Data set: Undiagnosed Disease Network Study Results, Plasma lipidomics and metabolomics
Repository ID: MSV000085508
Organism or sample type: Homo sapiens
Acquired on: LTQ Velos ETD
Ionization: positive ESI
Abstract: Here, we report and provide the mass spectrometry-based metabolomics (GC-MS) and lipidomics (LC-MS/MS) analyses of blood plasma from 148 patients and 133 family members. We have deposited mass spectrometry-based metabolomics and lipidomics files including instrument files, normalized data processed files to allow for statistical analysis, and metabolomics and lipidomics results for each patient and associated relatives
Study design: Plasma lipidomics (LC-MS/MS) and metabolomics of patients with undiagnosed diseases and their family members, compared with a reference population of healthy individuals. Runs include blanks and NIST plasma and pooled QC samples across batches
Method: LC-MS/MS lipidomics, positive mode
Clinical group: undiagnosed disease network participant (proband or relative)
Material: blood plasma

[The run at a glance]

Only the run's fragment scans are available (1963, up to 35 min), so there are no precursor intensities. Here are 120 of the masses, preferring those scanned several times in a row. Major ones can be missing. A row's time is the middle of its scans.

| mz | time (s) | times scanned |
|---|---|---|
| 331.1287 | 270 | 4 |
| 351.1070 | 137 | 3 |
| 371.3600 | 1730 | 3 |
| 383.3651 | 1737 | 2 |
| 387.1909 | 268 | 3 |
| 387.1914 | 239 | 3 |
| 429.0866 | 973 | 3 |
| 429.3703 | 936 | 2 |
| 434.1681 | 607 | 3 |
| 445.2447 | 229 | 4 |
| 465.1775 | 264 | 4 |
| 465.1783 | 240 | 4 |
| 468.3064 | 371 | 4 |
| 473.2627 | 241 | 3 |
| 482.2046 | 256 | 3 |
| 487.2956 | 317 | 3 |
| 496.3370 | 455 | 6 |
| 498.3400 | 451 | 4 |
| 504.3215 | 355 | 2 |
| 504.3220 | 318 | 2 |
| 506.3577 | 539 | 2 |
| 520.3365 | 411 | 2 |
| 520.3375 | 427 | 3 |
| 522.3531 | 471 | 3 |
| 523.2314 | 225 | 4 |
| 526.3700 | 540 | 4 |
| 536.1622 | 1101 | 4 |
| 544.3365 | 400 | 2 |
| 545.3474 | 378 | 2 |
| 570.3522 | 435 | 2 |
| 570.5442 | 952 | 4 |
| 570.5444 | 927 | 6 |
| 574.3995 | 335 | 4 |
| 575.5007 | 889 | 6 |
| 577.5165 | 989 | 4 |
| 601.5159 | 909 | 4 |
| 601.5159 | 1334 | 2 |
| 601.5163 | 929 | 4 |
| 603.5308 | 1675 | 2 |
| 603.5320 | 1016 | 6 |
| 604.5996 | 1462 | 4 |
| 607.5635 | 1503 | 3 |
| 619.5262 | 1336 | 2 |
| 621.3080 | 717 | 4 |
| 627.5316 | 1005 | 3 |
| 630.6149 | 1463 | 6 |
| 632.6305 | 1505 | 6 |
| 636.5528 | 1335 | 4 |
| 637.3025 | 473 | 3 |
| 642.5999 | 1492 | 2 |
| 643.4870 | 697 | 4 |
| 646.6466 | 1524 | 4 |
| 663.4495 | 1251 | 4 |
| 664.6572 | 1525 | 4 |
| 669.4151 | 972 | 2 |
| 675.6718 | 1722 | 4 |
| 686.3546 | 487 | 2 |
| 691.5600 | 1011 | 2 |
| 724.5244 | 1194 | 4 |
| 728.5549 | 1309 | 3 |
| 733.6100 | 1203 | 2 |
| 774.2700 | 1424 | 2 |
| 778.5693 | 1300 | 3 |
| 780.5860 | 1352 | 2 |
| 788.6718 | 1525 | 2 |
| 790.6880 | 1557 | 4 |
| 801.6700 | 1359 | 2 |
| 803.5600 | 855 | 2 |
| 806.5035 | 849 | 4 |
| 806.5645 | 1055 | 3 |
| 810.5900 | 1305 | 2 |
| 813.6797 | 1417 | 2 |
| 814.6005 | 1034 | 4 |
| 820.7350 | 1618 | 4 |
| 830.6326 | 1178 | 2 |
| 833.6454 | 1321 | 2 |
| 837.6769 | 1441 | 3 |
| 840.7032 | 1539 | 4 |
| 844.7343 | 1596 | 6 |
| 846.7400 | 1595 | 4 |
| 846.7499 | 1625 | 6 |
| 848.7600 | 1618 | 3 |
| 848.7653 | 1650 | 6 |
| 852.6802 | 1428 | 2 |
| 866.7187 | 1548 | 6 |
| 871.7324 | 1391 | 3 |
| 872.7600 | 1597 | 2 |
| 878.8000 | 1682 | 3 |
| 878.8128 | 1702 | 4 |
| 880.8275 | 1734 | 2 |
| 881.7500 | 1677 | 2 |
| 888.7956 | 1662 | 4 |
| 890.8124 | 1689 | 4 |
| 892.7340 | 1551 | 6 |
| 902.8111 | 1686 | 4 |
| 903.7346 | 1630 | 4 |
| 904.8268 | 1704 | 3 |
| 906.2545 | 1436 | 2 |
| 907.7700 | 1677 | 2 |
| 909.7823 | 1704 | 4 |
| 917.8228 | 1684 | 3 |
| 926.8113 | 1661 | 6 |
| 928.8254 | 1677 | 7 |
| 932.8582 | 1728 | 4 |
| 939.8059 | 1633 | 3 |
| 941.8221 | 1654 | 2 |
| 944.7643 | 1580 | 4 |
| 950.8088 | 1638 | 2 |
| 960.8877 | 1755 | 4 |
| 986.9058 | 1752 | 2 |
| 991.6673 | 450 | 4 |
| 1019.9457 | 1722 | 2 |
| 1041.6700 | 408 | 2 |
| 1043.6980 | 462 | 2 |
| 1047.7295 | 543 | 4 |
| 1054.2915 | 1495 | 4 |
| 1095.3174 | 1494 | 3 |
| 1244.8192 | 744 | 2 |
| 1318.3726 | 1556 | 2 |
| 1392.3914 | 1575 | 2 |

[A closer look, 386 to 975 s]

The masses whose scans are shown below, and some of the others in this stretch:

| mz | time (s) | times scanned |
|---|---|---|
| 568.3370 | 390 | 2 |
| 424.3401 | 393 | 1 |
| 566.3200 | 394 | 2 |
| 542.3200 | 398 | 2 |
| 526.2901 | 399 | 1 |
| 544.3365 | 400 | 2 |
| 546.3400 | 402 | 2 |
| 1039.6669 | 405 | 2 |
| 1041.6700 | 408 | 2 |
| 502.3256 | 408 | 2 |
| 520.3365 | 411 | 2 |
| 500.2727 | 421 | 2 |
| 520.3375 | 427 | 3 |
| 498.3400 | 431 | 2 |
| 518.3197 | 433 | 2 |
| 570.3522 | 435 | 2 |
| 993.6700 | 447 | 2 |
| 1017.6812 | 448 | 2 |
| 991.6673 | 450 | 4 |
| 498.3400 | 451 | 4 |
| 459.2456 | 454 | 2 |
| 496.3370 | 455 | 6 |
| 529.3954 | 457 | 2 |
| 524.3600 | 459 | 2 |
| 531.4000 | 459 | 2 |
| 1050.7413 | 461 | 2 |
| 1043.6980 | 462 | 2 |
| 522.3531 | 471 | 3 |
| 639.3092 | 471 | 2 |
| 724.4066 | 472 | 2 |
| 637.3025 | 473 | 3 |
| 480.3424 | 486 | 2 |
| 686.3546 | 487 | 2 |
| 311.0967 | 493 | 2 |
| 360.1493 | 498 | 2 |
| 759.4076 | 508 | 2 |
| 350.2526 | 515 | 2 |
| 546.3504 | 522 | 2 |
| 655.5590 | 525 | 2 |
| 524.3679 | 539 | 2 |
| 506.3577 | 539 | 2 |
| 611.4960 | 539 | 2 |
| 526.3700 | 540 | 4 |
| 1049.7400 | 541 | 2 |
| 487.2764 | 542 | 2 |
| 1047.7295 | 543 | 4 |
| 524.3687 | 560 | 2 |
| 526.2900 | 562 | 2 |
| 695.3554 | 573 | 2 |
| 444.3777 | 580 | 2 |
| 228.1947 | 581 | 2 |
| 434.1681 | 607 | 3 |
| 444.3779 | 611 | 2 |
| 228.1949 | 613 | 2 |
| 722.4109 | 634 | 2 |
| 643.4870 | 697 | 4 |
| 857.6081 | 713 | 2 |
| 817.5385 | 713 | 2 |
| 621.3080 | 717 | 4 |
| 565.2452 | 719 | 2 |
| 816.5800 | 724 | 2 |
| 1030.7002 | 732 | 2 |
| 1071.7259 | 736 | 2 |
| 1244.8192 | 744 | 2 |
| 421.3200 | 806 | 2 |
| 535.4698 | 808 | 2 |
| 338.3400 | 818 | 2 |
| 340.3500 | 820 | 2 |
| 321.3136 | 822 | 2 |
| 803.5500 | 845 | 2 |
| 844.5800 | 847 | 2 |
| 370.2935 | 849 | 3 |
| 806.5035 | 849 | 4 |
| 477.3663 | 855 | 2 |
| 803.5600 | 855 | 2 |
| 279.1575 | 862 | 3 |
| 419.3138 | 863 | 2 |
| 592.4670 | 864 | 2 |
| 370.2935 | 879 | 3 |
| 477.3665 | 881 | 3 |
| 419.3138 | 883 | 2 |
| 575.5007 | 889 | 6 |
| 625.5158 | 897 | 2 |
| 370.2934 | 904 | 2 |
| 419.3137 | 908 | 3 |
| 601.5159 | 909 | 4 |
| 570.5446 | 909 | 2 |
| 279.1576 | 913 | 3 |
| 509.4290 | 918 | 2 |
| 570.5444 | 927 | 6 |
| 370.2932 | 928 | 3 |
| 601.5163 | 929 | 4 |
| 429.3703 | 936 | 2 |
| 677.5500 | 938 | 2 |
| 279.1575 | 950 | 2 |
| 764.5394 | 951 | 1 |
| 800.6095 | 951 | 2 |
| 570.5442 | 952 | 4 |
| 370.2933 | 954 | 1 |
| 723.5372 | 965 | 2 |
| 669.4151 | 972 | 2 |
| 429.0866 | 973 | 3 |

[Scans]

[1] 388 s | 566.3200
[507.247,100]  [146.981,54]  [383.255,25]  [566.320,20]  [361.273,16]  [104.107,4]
Likely the lipid LPC 20:4 (C28H50NO7P, [M+Na]+).
Peak formulas, by exact mass:
- 104.107 C5H14NO+
- 146.981 C2H5NaO4P+
- 361.273 C23H37O3+
- 507.247 C25H41NaO7P+ (loss of C3H9N)
- 566.320 precursor

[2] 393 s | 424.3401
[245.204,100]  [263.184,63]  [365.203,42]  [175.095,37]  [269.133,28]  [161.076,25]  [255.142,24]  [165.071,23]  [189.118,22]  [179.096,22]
Tentative composition C25H46NO4+. A better scan would help confirm this.

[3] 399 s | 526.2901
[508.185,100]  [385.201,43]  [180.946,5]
Tentative composition C27H45NO7P+. A better scan would help confirm this. Much of the strong signal is not assigned to this ion.

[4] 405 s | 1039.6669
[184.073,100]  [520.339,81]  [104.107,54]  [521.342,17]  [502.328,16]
Tentative composition C52H101N2O14P2+.
Peak formulas, by exact mass:
- 104.107 C5H14NO+
- 184.073 C5H15NO4P+

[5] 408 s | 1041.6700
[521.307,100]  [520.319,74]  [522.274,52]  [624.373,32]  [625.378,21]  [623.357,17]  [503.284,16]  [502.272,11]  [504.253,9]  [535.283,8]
Tentative composition C52H101N2O14P2+. What was isolated is the M+2 isotope of that ion.

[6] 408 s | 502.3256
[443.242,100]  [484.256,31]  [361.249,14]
Tentative composition C26H49NO6P+. A better scan would help confirm this.

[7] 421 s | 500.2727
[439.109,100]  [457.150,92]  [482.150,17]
Composition C23H44NNaO7P+; not identified further. A better scan would help confirm this. Much of the strong signal is not assigned to this ion.

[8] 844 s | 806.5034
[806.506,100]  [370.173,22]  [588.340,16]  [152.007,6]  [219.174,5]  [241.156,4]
[M+Na]+ of C48H69N3O6; a weak lead is CC(C)Cc1cc(Cn2c(=O)n(Cc3cc(CC(C)C)c(O)c(C(C)(C)C)c3)c(=O)n(Cc3cc(CC(C)C)c(O)c(C(C)(C)C)c3)c2=O)cc(C(C)(C)C)c1O or something close to it.
Peak formulas, by exact mass:
- 152.007 C3H3N3NaO3+
- 219.174 C15H23O+
- 241.156 C15H22NaO+
- 370.173 C18H25N3NaO4+
- 806.506 precursor

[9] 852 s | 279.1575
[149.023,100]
C16H23O4+; most likely C16H22O4 as [M+H]+. No structure assigned. Likely class: Benzene and substituted derivatives.
Peak formulas, by exact mass:
- 149.023 C8H5O3+ (loss of C8H18O)
Candidates for C16H22O4 [M+H]+, with the chance of each:
- 0.27 Dibutyl phthalate, CCCCOC(=O)c1ccccc1C(=O)OCCCC
- 0.07 Octyl hydrogen phthalate, CCCCCCCCOC(=O)c1ccccc1C(=O)O
- 0.07 Diisobutyl phthalate, CC(C)COC(=O)c1ccccc1C(=O)OCC(C)C
- 0.59 something else

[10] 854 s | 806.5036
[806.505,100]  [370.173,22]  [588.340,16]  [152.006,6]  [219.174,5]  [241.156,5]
[M+Na]+ of C48H69N3O6; a weak lead is CC(C)Cc1cc(Cn2c(=O)n(Cc3cc(CC(C)C)c(O)c(C(C)(C)C)c3)c(=O)n(Cc3cc(CC(C)C)c(O)c(C(C)(C)C)c3)c2=O)cc(C(C)(C)C)c1O or something close to it. Likely class: Benzene and substituted derivatives.
Peak formulas, by exact mass:
- 152.006 C3H3N3NaO3+
- 219.174 C15H23O+
- 241.156 C15H22NaO+
- 370.173 C18H25N3NaO4+
- 806.505 precursor

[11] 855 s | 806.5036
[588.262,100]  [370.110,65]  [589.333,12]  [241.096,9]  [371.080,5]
Tentative composition C48H69N3NaO6+. A better scan would help confirm this.

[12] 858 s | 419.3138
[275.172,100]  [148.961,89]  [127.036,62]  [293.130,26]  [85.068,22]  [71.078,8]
Tentative composition C26H43O4+. A better scan would help confirm this. Much of the strong signal is not assigned to this ion.

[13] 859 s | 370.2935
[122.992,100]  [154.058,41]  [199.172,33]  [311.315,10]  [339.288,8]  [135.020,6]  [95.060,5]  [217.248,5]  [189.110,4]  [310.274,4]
Tentative composition C21H40NO4+. Much of the strong signal is not assigned to this ion.

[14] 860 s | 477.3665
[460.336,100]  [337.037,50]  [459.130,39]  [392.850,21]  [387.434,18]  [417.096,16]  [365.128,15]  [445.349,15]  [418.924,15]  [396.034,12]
Tentative composition C28H49N2O4+.

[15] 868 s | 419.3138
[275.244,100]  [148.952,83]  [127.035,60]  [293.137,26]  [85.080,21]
Composition C26H43O4+; not identified further. A better scan would help confirm this. Much of the strong signal is not assigned to this ion.

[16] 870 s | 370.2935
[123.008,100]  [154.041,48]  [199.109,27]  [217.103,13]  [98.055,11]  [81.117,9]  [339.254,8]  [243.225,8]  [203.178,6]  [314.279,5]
Tentative composition C21H40NO4+. A better scan would help confirm this.

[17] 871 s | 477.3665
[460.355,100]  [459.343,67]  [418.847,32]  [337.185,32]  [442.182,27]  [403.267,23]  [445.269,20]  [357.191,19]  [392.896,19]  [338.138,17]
Tentative composition C28H49N2O4+. A better scan would help confirm this. Much of the strong signal is not assigned to this ion.

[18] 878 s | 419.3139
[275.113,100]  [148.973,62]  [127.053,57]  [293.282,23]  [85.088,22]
Tentative composition C26H43O4+. A better scan would help confirm this. Much of the strong signal is not assigned to this ion.

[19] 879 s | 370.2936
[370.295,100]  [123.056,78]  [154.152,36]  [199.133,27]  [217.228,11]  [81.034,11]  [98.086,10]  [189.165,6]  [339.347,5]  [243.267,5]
Tentative composition C21H40NO4+. A better scan would help confirm this.

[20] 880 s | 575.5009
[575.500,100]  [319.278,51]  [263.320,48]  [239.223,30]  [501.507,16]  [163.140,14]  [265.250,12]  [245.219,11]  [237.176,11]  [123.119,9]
Composition C37H67O4+; not identified further. A better scan would help confirm this. Much of the strong signal is not assigned to this ion.

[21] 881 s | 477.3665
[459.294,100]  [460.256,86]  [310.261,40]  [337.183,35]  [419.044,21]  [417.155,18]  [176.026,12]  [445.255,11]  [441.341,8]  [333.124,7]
Tentative composition C28H49N2O4+. A better scan would help confirm this. Much of the strong signal is not assigned to this ion.

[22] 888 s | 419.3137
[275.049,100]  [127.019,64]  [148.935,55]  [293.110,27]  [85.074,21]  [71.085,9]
Tentative composition C26H43O4+. A better scan would help confirm this. Much of the strong signal is not assigned to this ion.

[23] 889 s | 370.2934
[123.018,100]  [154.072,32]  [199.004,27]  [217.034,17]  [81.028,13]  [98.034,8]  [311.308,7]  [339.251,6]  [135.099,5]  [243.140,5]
Tentative composition C21H40NO4+. A better scan would help confirm this. Much of the strong signal is not assigned to this ion.

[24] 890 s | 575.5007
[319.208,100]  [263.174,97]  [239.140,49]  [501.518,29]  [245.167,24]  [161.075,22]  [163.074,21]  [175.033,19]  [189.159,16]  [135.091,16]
Tentative composition C37H67O4+. A better scan would help confirm this. Much of the strong signal is not assigned to this ion.

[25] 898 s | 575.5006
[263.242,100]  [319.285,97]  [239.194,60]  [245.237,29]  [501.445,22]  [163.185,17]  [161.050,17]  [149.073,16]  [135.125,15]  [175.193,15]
Tentative composition C37H67O4+.

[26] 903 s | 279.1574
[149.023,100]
C16H23O4+; most likely C16H22O4 as [M+H]+. No structure assigned.
Peak formulas, by exact mass:
- 149.023 C8H5O3+ (loss of C8H18O)
Candidates for C16H22O4 [M+H]+, with the chance of each:
- 0.27 Dibutyl phthalate, CCCCOC(=O)c1ccccc1C(=O)OCCCC
- 0.07 Diisobutyl phthalate, CC(C)COC(=O)c1ccccc1C(=O)OCC(C)C
- 0.06 Octyl hydrogen phthalate, CCCCCCCCOC(=O)c1ccccc1C(=O)O
- 0.60 something else

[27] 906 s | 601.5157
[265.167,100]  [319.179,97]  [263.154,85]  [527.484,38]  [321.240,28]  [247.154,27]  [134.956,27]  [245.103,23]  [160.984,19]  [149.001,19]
Tentative composition C39H69O4+. A better scan would help confirm this. Much of the strong signal is not assigned to this ion.

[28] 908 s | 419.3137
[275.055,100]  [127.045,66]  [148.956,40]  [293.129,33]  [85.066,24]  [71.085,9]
Tentative composition C26H43O4+. Much of the strong signal is not assigned to this ion.

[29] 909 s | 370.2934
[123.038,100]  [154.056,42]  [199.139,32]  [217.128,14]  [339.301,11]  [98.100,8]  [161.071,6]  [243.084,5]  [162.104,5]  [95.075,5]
Tentative composition C21H40NO4+. A better scan would help confirm this.

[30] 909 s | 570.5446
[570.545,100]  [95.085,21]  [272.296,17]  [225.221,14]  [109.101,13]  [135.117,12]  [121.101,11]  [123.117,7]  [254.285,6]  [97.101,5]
Small ions: 135.117 C10H15+, 123.117 C9H15+, 121.101 C9H13+, 109.101 C8H13+, 97.101 C7H13+, 95.085 C7H11+.

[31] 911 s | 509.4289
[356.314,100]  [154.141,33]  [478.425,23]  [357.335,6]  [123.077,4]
Tentative composition C30H57N2O4+.
Peak formulas, by exact mass:
- 356.314 C21H42NO3+ (loss of C9H15NO)
- 357.335 C22H45O3+ (loss of C8H12N2O)
Candidates for C30H56N2O4 [M+H]+, with the chance of each:
- 0.16 Bis(1,2,2,6,6-pentamethyl-4-piperidyl) sebacate, CN1C(C)(C)CC(OC(=O)CCCCCCCCC(=O)OC2CC(C)(C)N(C)C(C)(C)C2)CC1(C)C
- 0.84 something else

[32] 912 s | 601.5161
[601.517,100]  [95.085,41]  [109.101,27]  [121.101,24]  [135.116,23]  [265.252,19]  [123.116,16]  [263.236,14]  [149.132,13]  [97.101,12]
C39H69O4+; most likely C39H70O5 as [M+H-H2O]+. No structure assigned.
Peak formulas, by exact mass:
- 95.085 C7H11+
- 97.101 C7H13+
- 109.101 C8H13+
- 121.101 C9H13+
- 123.116 C9H15+
- 135.116 C10H15+
- 149.132 C11H17+
- 263.236 C18H31O+
- 265.252 C18H33O+
- 601.517 precursor

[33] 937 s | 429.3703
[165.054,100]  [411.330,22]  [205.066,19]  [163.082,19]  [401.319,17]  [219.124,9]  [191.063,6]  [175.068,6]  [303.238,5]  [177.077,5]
Composition C29H49O2+; not identified further. A better scan would help confirm this. Much of the strong signal is not assigned to this ion.

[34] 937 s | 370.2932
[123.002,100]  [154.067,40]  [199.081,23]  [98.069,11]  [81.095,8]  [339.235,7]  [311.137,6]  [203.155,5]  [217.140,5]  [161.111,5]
Tentative composition C21H40NO4+. A better scan would help confirm this. Much of the strong signal is not assigned to this ion.

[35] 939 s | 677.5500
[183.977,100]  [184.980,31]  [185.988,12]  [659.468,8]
Likely inorganic or metal-containing ion.

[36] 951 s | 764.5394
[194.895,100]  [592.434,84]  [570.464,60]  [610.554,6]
Tentative composition C40H79NO10P+. A better scan would help confirm this.
Peak formulas, by exact mass:
- 570.464 C33H65NO4P+ (loss of C7H14O6)
- 592.434 C31H63NO7P+ (loss of C9H16O3)

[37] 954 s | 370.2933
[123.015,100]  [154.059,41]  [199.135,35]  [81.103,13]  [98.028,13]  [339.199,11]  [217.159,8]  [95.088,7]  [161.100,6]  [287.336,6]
Tentative composition C21H40NO4+.

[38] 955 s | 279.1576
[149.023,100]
C16H23O4+; most likely C16H22O4 as [M+H]+. No structure assigned.
Peak formulas, by exact mass:
- 149.023 C8H5O3+ (loss of C8H18O)
Candidates for C16H22O4 [M+H]+, with the chance of each:
- 0.27 Dibutyl phthalate, CCCCOC(=O)c1ccccc1C(=O)OCCCC
- 0.07 Diisobutyl phthalate, CC(C)COC(=O)c1ccccc1C(=O)OCC(C)C
- 0.06 Octyl hydrogen phthalate, CCCCCCCCOC(=O)c1ccccc1C(=O)O
- 0.60 something else

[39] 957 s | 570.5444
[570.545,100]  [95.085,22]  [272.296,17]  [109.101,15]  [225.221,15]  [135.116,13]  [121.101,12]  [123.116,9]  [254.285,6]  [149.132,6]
Small ions: 149.132 C11H17+, 135.116 C10H15+, 123.116 C9H15+, 121.101 C9H13+, 109.101 C8H13+, 95.085 C7H11+.

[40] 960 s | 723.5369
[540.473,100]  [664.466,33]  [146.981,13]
Tentatively the lipid SM 34:2;O2 (C39H77N2O6P, [M+Na]+).
Peak formulas, by exact mass:
- 146.981 C2H5NaO4P+
- 664.466 C36H68NNaO6P+ (loss of C3H9N)

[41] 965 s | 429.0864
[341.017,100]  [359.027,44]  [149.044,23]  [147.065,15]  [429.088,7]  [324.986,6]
Likely siloxane background ion.

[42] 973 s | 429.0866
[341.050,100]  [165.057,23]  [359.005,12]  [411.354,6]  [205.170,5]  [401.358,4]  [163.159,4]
Likely siloxane background ion. A better scan would help confirm this.

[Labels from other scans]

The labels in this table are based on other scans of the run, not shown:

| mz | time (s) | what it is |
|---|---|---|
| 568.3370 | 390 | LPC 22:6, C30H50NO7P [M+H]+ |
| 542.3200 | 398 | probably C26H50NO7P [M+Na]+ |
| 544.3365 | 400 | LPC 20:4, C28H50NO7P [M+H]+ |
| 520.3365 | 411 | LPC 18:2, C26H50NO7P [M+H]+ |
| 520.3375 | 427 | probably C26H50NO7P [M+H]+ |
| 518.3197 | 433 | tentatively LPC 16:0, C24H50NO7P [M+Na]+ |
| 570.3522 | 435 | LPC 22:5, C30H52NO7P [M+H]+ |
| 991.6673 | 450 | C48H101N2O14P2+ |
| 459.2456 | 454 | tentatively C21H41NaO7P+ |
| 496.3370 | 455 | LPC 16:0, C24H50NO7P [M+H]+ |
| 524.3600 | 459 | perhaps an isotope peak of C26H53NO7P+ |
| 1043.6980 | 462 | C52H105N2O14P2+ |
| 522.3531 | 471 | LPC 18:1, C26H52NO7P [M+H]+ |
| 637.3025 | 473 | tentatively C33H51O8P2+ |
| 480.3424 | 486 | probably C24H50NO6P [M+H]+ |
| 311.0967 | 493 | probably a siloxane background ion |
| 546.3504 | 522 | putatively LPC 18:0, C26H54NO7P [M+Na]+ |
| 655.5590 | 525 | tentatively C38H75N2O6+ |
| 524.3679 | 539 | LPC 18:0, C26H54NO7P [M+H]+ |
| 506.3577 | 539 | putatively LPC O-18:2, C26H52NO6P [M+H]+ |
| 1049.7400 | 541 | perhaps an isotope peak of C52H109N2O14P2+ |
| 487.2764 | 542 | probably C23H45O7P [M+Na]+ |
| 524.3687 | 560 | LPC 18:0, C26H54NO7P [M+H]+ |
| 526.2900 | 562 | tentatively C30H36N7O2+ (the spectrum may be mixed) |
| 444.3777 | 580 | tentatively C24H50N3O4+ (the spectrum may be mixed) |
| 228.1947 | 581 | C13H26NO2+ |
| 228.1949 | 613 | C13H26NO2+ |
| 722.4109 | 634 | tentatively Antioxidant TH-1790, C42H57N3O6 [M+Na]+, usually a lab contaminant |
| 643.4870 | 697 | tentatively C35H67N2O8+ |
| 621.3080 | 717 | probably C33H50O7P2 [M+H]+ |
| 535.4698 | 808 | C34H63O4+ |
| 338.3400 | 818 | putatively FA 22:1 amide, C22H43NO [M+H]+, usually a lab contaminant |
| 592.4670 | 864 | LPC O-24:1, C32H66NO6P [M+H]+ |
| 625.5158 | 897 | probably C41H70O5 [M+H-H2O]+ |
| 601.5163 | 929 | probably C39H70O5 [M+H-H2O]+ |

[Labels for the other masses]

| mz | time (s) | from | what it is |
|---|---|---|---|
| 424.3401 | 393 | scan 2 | tentatively C25H46NO4+ |
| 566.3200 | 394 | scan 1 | likely LPC 20:4, C28H50NO7P [M+Na]+ |
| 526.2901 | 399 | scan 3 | tentatively C27H45NO7P+ (the spectrum may be mixed) |
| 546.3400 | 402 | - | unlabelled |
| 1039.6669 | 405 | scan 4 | tentatively C52H101N2O14P2+ |
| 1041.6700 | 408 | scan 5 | perhaps an isotope peak of C52H101N2O14P2+ |
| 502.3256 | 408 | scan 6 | tentatively C26H49NO6P+ |
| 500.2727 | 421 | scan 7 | probably C23H44NNaO7P+ (the spectrum may be mixed) |
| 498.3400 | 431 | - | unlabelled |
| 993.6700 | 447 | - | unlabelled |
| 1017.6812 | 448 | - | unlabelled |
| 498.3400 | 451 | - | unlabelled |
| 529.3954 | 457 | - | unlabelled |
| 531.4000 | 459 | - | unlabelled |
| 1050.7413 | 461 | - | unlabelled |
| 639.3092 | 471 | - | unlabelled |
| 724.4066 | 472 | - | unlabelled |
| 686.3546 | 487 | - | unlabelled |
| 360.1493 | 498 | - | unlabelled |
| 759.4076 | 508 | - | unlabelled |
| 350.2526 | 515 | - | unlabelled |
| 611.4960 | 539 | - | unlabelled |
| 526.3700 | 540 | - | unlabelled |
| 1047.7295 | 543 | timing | probably [2M+H]+ of the molecule that gives 524.3679 (LPC 18:0) |
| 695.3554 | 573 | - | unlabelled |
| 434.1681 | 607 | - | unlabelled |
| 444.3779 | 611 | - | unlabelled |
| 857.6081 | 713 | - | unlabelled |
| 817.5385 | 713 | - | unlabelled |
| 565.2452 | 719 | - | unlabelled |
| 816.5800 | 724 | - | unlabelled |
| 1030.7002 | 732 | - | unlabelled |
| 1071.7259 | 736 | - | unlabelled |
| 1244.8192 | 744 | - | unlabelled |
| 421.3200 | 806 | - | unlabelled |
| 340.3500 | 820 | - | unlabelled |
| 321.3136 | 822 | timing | probably [M+H-NH3]+ of the molecule that gives 338.3400 (putatively FA 22:1 amide), usually a lab contaminant |
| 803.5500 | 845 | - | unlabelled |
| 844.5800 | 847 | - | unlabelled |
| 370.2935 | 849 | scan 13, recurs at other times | tentatively C21H40NO4+ (the spectrum may be mixed) (perhaps background, or a peak's tail) |
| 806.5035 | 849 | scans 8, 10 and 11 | tentatively CC(C)Cc1cc(Cn2c(=O)n(Cc3cc(CC(C)C)c(O)c(C(C)(C)C)c3)c(=O)n(Cc3cc(CC(C)C)c(O)c(C(C)(C)C)c3)c2=O)cc(C(C)(C)C)c1O or an isomer, C48H69N3O6 [M+Na]+, usually a lab contaminant |
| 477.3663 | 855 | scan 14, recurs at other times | tentatively C28H49N2O4+ (perhaps background, or a peak's tail) |
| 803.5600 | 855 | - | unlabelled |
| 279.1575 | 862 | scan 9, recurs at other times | probably C16H22O4 [M+H]+ (perhaps background, or a peak's tail) |
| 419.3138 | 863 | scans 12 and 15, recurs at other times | tentatively C26H43O4+ (the spectrum may be mixed) (perhaps background, or a peak's tail) |
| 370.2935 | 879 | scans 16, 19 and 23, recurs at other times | tentatively C21H40NO4+ (perhaps background, or a peak's tail) |
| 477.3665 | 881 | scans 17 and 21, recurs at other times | tentatively C28H49N2O4+ (the spectrum may be mixed) (perhaps background, or a peak's tail) |
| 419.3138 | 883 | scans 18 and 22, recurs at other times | tentatively C26H43O4+ (the spectrum may be mixed) (perhaps background, or a peak's tail) |
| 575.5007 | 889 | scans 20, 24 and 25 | probably C37H67O4+ (the spectrum may be mixed) |
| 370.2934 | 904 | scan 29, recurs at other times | tentatively C21H40NO4+ (perhaps background, or a peak's tail) |
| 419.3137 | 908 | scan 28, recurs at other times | tentatively C26H43O4+ (the spectrum may be mixed) (perhaps background, or a peak's tail) |
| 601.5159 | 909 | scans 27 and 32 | probably C39H70O5 [M+H-H2O]+ |
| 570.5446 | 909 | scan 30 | unlabelled |
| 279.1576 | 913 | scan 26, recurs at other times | probably C16H22O4 [M+H]+ (perhaps background, or a peak's tail) |
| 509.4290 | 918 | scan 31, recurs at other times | tentatively C30H57N2O4+ (perhaps background, or a peak's tail) |
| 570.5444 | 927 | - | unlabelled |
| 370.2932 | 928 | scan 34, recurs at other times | tentatively C21H40NO4+ (the spectrum may be mixed) (perhaps background, or a peak's tail) |
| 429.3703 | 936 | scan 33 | probably C29H49O2+ (the spectrum may be mixed) |
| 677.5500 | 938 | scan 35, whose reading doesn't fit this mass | unlabelled |
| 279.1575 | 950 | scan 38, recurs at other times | probably C16H22O4 [M+H]+ (perhaps background, or a peak's tail) |
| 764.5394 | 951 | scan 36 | tentatively C40H79NO10P+ |
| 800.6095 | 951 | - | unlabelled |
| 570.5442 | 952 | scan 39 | unlabelled |
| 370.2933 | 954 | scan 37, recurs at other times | tentatively C21H40NO4+ (perhaps background, or a peak's tail) |
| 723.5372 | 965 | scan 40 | tentatively SM 34:2;O2, C39H77N2O6P [M+Na]+ |
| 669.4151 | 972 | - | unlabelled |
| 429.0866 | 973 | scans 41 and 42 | probably a siloxane background ion |

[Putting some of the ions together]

- At 539 s, 2 masses probably come from one molecule, LPC 18:0 (C26H54NO7P): 524.3679 [M+H]+ and 1047.7295 [2M+H]+.
- At 818 s, 2 masses probably come from one molecule, putatively FA 22:1 amide (C22H43NO), usually a lab contaminant: 338.3400 [M+H]+ and 321.3136 [M+H-NH3]+.